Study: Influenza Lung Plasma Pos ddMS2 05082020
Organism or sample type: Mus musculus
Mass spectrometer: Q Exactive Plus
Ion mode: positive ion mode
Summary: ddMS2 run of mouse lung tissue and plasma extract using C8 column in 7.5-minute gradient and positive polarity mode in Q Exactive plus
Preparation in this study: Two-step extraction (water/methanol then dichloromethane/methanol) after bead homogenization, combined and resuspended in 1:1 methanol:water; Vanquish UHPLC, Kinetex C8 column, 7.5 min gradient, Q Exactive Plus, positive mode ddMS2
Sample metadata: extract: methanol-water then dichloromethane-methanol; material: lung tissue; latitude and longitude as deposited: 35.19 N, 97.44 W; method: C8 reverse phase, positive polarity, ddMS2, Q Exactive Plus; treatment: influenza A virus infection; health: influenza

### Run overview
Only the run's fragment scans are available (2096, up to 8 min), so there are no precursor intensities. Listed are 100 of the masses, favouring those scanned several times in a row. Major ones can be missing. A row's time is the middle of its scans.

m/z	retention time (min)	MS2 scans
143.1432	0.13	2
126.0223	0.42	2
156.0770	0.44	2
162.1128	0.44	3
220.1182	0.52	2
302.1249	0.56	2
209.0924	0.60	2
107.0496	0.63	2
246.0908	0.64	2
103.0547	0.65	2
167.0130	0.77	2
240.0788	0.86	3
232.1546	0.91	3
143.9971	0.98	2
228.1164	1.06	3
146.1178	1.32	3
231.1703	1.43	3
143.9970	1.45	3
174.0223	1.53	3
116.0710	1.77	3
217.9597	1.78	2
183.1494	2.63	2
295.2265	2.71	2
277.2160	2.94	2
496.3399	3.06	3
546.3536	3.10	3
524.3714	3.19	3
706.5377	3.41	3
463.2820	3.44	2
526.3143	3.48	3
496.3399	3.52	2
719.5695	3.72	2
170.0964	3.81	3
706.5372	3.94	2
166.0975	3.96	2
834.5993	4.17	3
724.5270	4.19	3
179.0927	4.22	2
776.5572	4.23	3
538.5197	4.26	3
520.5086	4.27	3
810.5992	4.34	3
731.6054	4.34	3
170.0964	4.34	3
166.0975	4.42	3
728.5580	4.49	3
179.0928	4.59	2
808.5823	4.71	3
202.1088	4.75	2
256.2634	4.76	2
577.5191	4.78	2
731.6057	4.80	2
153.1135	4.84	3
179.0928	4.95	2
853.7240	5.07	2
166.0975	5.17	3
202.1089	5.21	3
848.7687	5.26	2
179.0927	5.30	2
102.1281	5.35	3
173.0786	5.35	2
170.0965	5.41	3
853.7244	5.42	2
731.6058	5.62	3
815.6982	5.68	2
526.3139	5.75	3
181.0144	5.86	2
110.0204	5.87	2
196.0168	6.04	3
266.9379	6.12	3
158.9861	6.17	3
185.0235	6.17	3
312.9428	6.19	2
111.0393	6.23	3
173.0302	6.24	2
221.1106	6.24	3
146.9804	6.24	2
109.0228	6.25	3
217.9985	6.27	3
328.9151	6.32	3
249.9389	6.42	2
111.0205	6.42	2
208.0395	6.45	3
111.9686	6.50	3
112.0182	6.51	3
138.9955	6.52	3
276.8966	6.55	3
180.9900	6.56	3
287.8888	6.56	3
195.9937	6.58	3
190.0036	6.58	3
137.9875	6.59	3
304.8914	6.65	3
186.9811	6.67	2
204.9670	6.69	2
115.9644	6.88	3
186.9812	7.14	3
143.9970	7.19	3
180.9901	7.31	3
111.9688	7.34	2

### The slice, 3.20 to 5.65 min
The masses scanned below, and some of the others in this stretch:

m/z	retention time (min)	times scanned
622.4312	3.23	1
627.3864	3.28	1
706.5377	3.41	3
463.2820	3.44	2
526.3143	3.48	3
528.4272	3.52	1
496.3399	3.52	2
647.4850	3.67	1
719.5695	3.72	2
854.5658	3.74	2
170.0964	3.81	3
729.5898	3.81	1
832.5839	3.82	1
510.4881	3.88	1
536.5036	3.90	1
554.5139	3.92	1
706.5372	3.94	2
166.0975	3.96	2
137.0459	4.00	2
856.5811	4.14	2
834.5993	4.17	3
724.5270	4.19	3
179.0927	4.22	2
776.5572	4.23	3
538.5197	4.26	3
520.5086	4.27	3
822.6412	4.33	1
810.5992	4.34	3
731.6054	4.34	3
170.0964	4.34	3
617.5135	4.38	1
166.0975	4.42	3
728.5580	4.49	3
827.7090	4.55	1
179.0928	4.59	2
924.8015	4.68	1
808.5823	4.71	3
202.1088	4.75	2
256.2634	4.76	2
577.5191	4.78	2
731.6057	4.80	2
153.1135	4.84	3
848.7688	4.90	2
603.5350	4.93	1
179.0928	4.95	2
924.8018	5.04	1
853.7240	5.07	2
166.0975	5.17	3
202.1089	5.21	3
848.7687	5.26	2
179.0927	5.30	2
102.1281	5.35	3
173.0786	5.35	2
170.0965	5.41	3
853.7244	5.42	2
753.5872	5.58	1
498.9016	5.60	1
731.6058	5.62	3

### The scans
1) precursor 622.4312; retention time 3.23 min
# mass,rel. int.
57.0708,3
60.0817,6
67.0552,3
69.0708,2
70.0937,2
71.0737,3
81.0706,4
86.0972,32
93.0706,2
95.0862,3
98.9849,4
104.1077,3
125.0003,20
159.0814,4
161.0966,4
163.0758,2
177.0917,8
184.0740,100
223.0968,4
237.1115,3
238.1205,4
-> By mass alone: 86.0972 C5H12N+, 60.0817 C3H10N+. Formula: undetermined. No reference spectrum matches.

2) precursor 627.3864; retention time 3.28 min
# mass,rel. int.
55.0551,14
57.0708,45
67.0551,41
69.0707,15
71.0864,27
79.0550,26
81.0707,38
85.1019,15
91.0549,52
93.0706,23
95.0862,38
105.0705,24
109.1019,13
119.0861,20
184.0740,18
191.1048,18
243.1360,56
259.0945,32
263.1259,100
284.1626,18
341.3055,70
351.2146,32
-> Best ion formula, uncertain: C35H56NaO8+. Estimated probability 0.52.
Annotated peaks:
- 55.0551 = C4H7+
- 57.0708 = C4H9+
- 67.0551 = C5H7+
- 69.0707 = C5H9+
- 71.0864 = C5H11+
- 79.0550 = C6H7+
- 81.0707 = C6H9+
- 85.1019 = C6H13+
- 91.0549 = C7H7+
- 93.0706 = C7H9+
- 95.0862 = C7H11+
- 105.0705 = C8H9+
- 109.1019 = C8H13+
- 119.0861 = C9H11+
- 191.1048 = C10H16NaO2+
- 243.1360 = C14H20NaO2+
- 259.0945 = C13H16NaO4+
- 263.1259 = C13H20NaO4+
- 284.1626 = C15H24O5+•
- 341.3055 = C21H41O3+

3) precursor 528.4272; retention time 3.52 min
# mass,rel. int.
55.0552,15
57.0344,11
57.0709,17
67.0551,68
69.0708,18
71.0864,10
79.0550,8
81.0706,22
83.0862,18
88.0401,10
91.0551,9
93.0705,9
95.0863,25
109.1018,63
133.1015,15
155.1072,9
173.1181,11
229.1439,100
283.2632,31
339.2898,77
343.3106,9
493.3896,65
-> Likely formula C30H54O6 ([M+NH4]+, ion C30H58NO6+). Estimated probability 0.94. Likely class: Glycerolipids.
Annotated peaks:
- 55.0552 = C4H7+
- 57.0344 = C3H5O+
- 57.0709 = C4H9+
- 67.0551 = C5H7+
- 69.0708 = C5H9+
- 71.0864 = C5H11+
- 79.0550 = C6H7+
- 81.0706 = C6H9+
- 83.0862 = C6H11+
- 91.0551 = C7H7+
- 93.0705 = C7H9+
- 95.0863 = C7H11+
- 109.1018 = C8H13+
- 133.1015 = C10H13+
- 155.1072 = C9H15O2+
- 173.1181 = C9H17O3+
- 229.1439 = C12H21O4+
- 493.3896 = C30H53O5+

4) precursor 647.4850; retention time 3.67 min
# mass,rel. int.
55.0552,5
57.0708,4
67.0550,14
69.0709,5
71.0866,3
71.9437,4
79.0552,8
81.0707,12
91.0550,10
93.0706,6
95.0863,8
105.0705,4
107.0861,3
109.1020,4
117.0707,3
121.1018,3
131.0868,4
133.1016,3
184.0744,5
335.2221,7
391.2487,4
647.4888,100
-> By mass alone: 133.1016 C10H13+, 131.0868 C10H11+, 121.1018 C9H13+, 117.0707 C9H9+, 109.1020 C8H13+, 107.0861 C8H11+, 105.0705 C8H9+, 95.0863 C7H11+, 93.0706 C7H9+, 91.0550 C7H7+, 81.0707 C6H9+, 79.0552 C6H7+, 71.0866 C5H11+, 69.0709 C5H9+, 67.0550 C5H7+, 57.0708 C4H9+, 55.0552 C4H7+. Formula: undetermined. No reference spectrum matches.

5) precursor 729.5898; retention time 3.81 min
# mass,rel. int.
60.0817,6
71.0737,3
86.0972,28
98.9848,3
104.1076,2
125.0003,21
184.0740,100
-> Level 3: SM 36:2;O2 | C41H81N2O6P | [M+H]+.
Annotated peaks:
- 60.0817 = C3H10N+
- 86.0972 = C5H12N+
- 125.0003 = C2H6O4P+
- 184.0740 = C5H15NO4P+

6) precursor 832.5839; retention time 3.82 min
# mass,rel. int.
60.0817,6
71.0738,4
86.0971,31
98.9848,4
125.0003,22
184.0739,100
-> phosphatidylcholine; PC 40:7; C48H82NO8P; [M+H]+.
Annotated peaks:
- 60.0817 = C3H10N+
- 86.0971 = C5H12N+
- 125.0003 = C2H6O4P+
- 184.0739 = C5H15NO4P+

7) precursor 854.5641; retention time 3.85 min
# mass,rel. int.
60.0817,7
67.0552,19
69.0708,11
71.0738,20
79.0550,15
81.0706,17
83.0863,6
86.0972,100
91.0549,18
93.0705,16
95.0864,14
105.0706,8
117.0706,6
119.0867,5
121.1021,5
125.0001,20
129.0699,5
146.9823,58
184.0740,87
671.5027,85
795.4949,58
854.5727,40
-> Comes out with scan 6, and together they fit one molecule, C48H82NO8P, as [M+H]+ there and [M+Na]+ here. That would make the ion C48H82NNaO8P+.
Annotated peaks:
- 60.0817 = C3H10N+
- 67.0552 = C5H7+
- 69.0708 = C5H9+
- 79.0550 = C6H7+
- 81.0706 = C6H9+
- 83.0863 = C6H11+
- 86.0972 = C5H12N+
- 91.0549 = C7H7+
- 93.0705 = C7H9+
- 95.0864 = C7H11+
- 105.0706 = C8H9+
- 117.0706 = C9H9+
- 119.0867 = C9H11+
- 121.1021 = C9H13+
- 129.0699 = C10H9+
- 146.9823 = C2H5NaO4P+
- 795.4949 = C45H73NaO8P+
- 854.5727 = C48H82NNaO8P+ (precursor)

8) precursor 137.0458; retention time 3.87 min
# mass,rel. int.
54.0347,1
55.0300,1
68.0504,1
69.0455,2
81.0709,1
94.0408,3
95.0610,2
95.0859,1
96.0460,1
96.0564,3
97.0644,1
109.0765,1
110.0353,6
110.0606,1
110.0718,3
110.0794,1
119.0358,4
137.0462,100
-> Likely formula C5H4N4O ([M+H]+, ion C5H5N4O+). Estimated probability 0.92.
Candidates for C5H4N4O [M+H]+, with the chance of each:
- Allopurinol, Oc1ncnc2n[nH]cc12 (0.09)
- Hypoxanthine, Oc1ncnc2nc[nH]c12 (0.06)
- 9-hydroxypurine, On1cnc2cncnc21 (0.06)
- something else (0.79)
Annotated peaks:
- 54.0347 = C3H4N+
- 55.0300 = C2H3N2+
- 69.0455 = C3H5N2+
- 94.0408 = C4H4N3+
- 110.0353 = C4H4N3O+
- 119.0358 = C5H3N4+
- 137.0462 = C5H5N4O+ (precursor)

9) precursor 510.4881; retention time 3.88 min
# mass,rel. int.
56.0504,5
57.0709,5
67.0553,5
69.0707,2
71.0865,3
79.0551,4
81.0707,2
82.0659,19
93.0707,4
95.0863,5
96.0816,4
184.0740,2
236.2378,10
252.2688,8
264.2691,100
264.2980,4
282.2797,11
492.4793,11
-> The fragments point to ceramide: Cer 18:1;O2/14:0, C32H63NO3, [M+H]+.
Annotated peaks:
- 56.0504 = C3H6N+
- 57.0709 = C4H9+
- 67.0553 = C5H7+
- 82.0659 = C5H8N+
- 95.0863 = C7H11+
- 96.0816 = C6H10N+
- 236.2378 = C16H30N+
- 264.2691 = C18H34N+
- 282.2797 = C18H36NO+
- 492.4793 = C32H62NO2+

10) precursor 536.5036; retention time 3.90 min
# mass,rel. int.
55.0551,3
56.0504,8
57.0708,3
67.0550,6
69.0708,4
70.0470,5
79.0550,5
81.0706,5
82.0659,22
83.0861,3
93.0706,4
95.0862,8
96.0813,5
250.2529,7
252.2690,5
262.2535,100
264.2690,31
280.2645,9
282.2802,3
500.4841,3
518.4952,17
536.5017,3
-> Level 3: Cer 34:2;O2 | C34H65NO3 | [M+H]+.
Annotated peaks:
- 56.0504 = C3H6N+
- 67.0550 = C5H7+
- 69.0708 = C5H9+
- 79.0550 = C6H7+
- 81.0706 = C6H9+
- 82.0659 = C5H8N+
- 95.0862 = C7H11+
- 96.0813 = C6H10N+
- 252.2690 = C17H34N+
- 262.2535 = C18H32N+
- 264.2690 = C18H34N+
- 280.2645 = C18H34NO+
- 518.4952 = C34H64NO2+
- 536.5017 = C34H66NO3+ (precursor)

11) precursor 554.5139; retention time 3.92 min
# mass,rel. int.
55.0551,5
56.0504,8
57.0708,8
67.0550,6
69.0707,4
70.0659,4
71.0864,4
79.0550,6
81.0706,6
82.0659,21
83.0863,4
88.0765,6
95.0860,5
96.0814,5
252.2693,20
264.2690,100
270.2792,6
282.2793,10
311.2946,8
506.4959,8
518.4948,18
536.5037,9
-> Likely formula C34H67NO4 ([M+H]+, ion C34H68NO4+). Estimated probability 0.99. Likely class: Sphingolipids.
Annotated peaks:
- 55.0551 = C4H7+
- 56.0504 = C3H6N+
- 57.0708 = C4H9+
- 67.0550 = C5H7+
- 69.0707 = C5H9+
- 70.0659 = C4H8N+
- 79.0550 = C6H7+
- 81.0706 = C6H9+
- 82.0659 = C5H8N+
- 88.0765 = C4H10NO+
- 95.0860 = C7H11+
- 96.0814 = C6H10N+
- 252.2693 = C17H34N+
- 264.2690 = C18H34N+
- 506.4959 = C33H64NO2+
- 518.4948 = C34H64NO2+

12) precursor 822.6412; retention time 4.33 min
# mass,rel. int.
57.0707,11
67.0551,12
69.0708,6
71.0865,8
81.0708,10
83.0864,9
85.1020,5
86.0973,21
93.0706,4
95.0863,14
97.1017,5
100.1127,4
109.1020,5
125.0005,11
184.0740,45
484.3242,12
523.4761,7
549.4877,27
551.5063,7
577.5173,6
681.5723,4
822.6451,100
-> Likely formula C48H88NO7P ([M+H]+, ion C48H89NO7P+). This scan alone may not settle the call. Estimated probability 0.78.
Annotated peaks:
- 57.0707 = C4H9+
- 67.0551 = C5H7+
- 69.0708 = C5H9+
- 71.0865 = C5H11+
- 81.0708 = C6H9+
- 83.0864 = C6H11+
- 85.1020 = C6H13+
- 86.0973 = C5H12N+
- 93.0706 = C7H9+
- 95.0863 = C7H11+
- 97.1017 = C7H13+
- 100.1127 = C6H14N+
- 109.1020 = C8H13+
- 125.0005 = C2H6O4P+
- 184.0740 = C5H15NO4P+
- 523.4761 = C33H63O4+
- 551.5063 = C35H67O4+
- 822.6451 = C48H89NO7P+ (precursor)

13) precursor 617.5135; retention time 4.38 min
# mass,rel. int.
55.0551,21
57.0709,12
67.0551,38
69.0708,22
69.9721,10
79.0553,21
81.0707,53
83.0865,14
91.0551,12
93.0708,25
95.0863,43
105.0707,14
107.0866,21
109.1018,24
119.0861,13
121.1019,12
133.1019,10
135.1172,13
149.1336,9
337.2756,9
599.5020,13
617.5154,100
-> Best ion formula, uncertain: C39H69O5+. Estimated probability 0.70.
Annotated peaks:
- 55.0551 = C4H7+
- 57.0709 = C4H9+
- 67.0551 = C5H7+
- 69.0708 = C5H9+
- 79.0553 = C6H7+
- 81.0707 = C6H9+
- 83.0865 = C6H11+
- 91.0551 = C7H7+
- 93.0708 = C7H9+
- 95.0863 = C7H11+
- 105.0707 = C8H9+
- 107.0866 = C8H11+
- 109.1018 = C8H13+
- 119.0861 = C9H11+
- 121.1019 = C9H13+
- 133.1019 = C10H13+
- 135.1172 = C10H15+
- 149.1336 = C11H17+
- 337.2756 = C21H37O3+
- 617.5154 = C39H69O5+ (precursor)

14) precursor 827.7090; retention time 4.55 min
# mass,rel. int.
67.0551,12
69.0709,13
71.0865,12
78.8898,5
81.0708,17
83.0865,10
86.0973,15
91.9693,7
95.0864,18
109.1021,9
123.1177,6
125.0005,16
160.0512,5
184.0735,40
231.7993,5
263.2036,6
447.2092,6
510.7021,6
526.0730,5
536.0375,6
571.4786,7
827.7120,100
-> By mass alone: 123.1177 C9H15+, 109.1021 C8H13+, 95.0864 C7H11+, 86.0973 C5H12N+, 83.0865 C6H11+, 81.0708 C6H9+, 71.0865 C5H11+, 69.0709 C5H9+, 67.0551 C5H7+. Formula: undetermined. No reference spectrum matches.

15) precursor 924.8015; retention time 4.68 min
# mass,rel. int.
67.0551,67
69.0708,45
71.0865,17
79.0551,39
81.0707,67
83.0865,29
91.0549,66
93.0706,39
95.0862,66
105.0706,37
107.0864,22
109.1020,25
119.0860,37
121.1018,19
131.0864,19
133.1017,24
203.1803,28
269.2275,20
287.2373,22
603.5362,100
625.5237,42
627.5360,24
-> Lipid: TG 56:6 (C59H102O6, [M+NH4]+). Only the total of carbons and double bonds is known.
Annotated peaks:
- 67.0551 = C5H7+
- 69.0708 = C5H9+
- 71.0865 = C5H11+
- 79.0551 = C6H7+
- 81.0707 = C6H9+
- 83.0865 = C6H11+
- 91.0549 = C7H7+
- 93.0706 = C7H9+
- 95.0862 = C7H11+
- 105.0706 = C8H9+
- 107.0864 = C8H11+
- 109.1020 = C8H13+
- 119.0860 = C9H11+
- 121.1018 = C9H13+
- 131.0864 = C10H11+
- 133.1017 = C10H13+
- 203.1803 = C15H23+
- 269.2275 = C20H29+
- 603.5362 = C39H71O4+
- 625.5237 = C41H69O4+
- 627.5360 = C41H71O4+

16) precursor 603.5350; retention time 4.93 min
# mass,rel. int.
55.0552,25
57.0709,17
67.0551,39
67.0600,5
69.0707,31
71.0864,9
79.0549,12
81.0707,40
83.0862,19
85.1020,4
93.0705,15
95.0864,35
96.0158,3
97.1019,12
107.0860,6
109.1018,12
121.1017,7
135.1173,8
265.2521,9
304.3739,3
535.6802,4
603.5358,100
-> Likely formula C39H72O5 ([M+H-H2O]+, ion C39H71O4+). Estimated probability 0.94. Likely class: Glycerolipids.
Annotated peaks:
- 55.0552 = C4H7+
- 57.0709 = C4H9+
- 67.0551 = C5H7+
- 69.0707 = C5H9+
- 71.0864 = C5H11+
- 79.0549 = C6H7+
- 81.0707 = C6H9+
- 83.0862 = C6H11+
- 85.1020 = C6H13+
- 93.0705 = C7H9+
- 95.0864 = C7H11+
- 97.1019 = C7H13+
- 107.0860 = C8H11+
- 109.1018 = C8H13+
- 121.1017 = C9H13+
- 135.1173 = C10H15+
- 603.5358 = C39H71O4+ (precursor)

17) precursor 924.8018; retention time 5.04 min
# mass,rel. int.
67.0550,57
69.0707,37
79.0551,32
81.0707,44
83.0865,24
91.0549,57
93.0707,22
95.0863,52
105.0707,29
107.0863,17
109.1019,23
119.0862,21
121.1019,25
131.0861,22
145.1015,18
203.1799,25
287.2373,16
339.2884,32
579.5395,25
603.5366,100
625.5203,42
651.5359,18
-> [M+NH4]+ of TG 56:6, C59H102O6 (rule-based lipid annotation).
Annotated peaks:
- 67.0550 = C5H7+
- 69.0707 = C5H9+
- 79.0551 = C6H7+
- 81.0707 = C6H9+
- 83.0865 = C6H11+
- 91.0549 = C7H7+
- 93.0707 = C7H9+
- 95.0863 = C7H11+
- 105.0707 = C8H9+
- 107.0863 = C8H11+
- 109.1019 = C8H13+
- 119.0862 = C9H11+
- 121.1019 = C9H13+
- 131.0861 = C10H11+
- 145.1015 = C11H13+
- 203.1799 = C15H23+
- 579.5395 = C37H71O4+
- 603.5366 = C39H71O4+
- 625.5203 = C41H69O4+
- 651.5359 = C43H71O4+

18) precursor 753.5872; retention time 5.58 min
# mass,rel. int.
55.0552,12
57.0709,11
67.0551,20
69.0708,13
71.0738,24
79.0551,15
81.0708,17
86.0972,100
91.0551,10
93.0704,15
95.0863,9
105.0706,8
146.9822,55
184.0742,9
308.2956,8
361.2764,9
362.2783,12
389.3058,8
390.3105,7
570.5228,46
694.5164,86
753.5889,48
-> The ion is C41H83N2NaO6P+. Estimated probability 0.99. Likely class: Sphingolipids.
Annotated peaks:
- 55.0552 = C4H7+
- 57.0709 = C4H9+
- 67.0551 = C5H7+
- 69.0708 = C5H9+
- 79.0551 = C6H7+
- 81.0708 = C6H9+
- 86.0972 = C5H12N+
- 91.0551 = C7H7+
- 93.0704 = C7H9+
- 95.0863 = C7H11+
- 105.0706 = C8H9+
- 146.9822 = C2H5NaO4P+
- 694.5164 = C38H74NNaO6P+
- 753.5889 = C41H83N2NaO6P+ (precursor)

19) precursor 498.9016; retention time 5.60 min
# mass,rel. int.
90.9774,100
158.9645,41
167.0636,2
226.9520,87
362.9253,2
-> Likely salt cluster ion. Estimated probability 0.96.

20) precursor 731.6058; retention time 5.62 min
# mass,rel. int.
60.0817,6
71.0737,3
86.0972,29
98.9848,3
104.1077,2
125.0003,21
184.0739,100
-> Fragments are those of a sphingomyelin. Mass fits SM 36:1;O2, C41H83N2O6P, as [M+H]+. Sum composition; the individual chains are not resolved.
Annotated peaks:
- 60.0817 = C3H10N+
- 86.0972 = C5H12N+
- 125.0003 = C2H6O4P+
- 184.0739 = C5H15NO4P+

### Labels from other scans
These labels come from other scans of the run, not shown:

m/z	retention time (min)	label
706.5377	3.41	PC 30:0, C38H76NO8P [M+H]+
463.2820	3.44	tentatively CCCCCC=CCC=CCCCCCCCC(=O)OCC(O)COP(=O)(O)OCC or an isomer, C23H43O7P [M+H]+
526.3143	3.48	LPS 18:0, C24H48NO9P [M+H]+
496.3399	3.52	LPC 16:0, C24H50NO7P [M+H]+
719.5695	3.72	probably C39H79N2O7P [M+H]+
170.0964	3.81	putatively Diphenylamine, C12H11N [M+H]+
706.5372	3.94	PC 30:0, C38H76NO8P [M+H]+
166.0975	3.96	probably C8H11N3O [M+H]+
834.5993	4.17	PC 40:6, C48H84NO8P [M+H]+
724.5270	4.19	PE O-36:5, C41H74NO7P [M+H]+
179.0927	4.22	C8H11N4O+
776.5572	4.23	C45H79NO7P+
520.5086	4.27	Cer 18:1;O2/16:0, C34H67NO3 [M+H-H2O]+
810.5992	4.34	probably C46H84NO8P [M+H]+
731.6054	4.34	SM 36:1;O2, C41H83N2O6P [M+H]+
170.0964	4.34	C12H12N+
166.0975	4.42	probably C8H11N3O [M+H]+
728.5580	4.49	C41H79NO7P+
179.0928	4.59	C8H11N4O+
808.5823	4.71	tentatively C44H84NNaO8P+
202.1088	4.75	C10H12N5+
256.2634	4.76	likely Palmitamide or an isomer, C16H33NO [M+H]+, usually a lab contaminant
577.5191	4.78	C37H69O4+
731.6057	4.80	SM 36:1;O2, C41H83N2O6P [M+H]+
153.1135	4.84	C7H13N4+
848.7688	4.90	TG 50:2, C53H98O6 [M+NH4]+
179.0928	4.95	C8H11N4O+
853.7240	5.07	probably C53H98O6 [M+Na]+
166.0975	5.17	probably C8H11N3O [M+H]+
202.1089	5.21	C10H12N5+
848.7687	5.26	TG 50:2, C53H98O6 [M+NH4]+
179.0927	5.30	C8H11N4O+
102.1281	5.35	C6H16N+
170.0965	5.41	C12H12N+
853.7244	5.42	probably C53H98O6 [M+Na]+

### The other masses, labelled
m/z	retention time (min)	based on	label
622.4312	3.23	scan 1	unknown
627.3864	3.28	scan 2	tentatively C35H56NaO8+
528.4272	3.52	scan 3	probably C30H54O6 [M+NH4]+
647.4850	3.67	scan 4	unknown
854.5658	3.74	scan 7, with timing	probably [M+Na]+ of the molecule that gives 832.5839 (PC 40:7)
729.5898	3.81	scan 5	SM 36:2;O2, C41H81N2O6P [M+H]+
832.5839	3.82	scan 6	PC 40:7, C48H82NO8P [M+H]+
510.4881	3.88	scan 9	Cer 18:1;O2/14:0, C32H63NO3 [M+H]+
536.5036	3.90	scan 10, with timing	Cer 34:2;O2, C34H65NO3 [M+H]+, though it may just be [M+H-H2O]+ of the molecule that gives 554.5139 (C34H67NO4)
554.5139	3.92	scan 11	probably C34H67NO4 [M+H]+
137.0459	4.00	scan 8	probably C5H4N4O [M+H]+
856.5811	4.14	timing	probably [M+Na]+ of the molecule that gives 834.5993 (PC 40:6)
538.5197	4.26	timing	probably [M+H]+ of the molecule that gives 520.5086 (Cer 18:1;O2/16:0)
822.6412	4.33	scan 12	probably C48H88NO7P [M+H]+
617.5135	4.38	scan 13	tentatively C39H69O5+
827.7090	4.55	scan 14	unknown
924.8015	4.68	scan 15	TG 56:6, C59H102O6 [M+NH4]+
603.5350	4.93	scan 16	probably C39H72O5 [M+H-H2O]+
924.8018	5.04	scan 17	TG 56:6, C59H102O6 [M+NH4]+
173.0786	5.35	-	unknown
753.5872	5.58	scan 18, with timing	probably [M+Na]+ of the molecule that gives 731.6058 (SM 36:1;O2)
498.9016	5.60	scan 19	probably a salt cluster ion
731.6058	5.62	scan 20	SM 36:1;O2, C41H83N2O6P [M+H]+

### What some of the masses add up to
- At 3.82 min, 2 masses probably come from one molecule, PC 40:7 (C48H82NO8P): 832.5839 [M+H]+ and 854.5658 [M+Na]+.
- At 4.17 min, 2 masses probably come from one molecule, PC 40:6 (C48H84NO8P): 834.5993 [M+H]+ and 856.5811 [M+Na]+.
- At 4.27 min, 2 masses probably come from one molecule, Cer 18:1;O2/16:0 (C34H67NO3): 520.5086 [M+H-H2O]+ and 538.5197 [M+H]+.
- At 5.62 min, 2 masses probably come from one molecule, SM 36:1;O2 (C41H83N2O6P): 731.6058 [M+H]+ and 753.5872 [M+Na]+.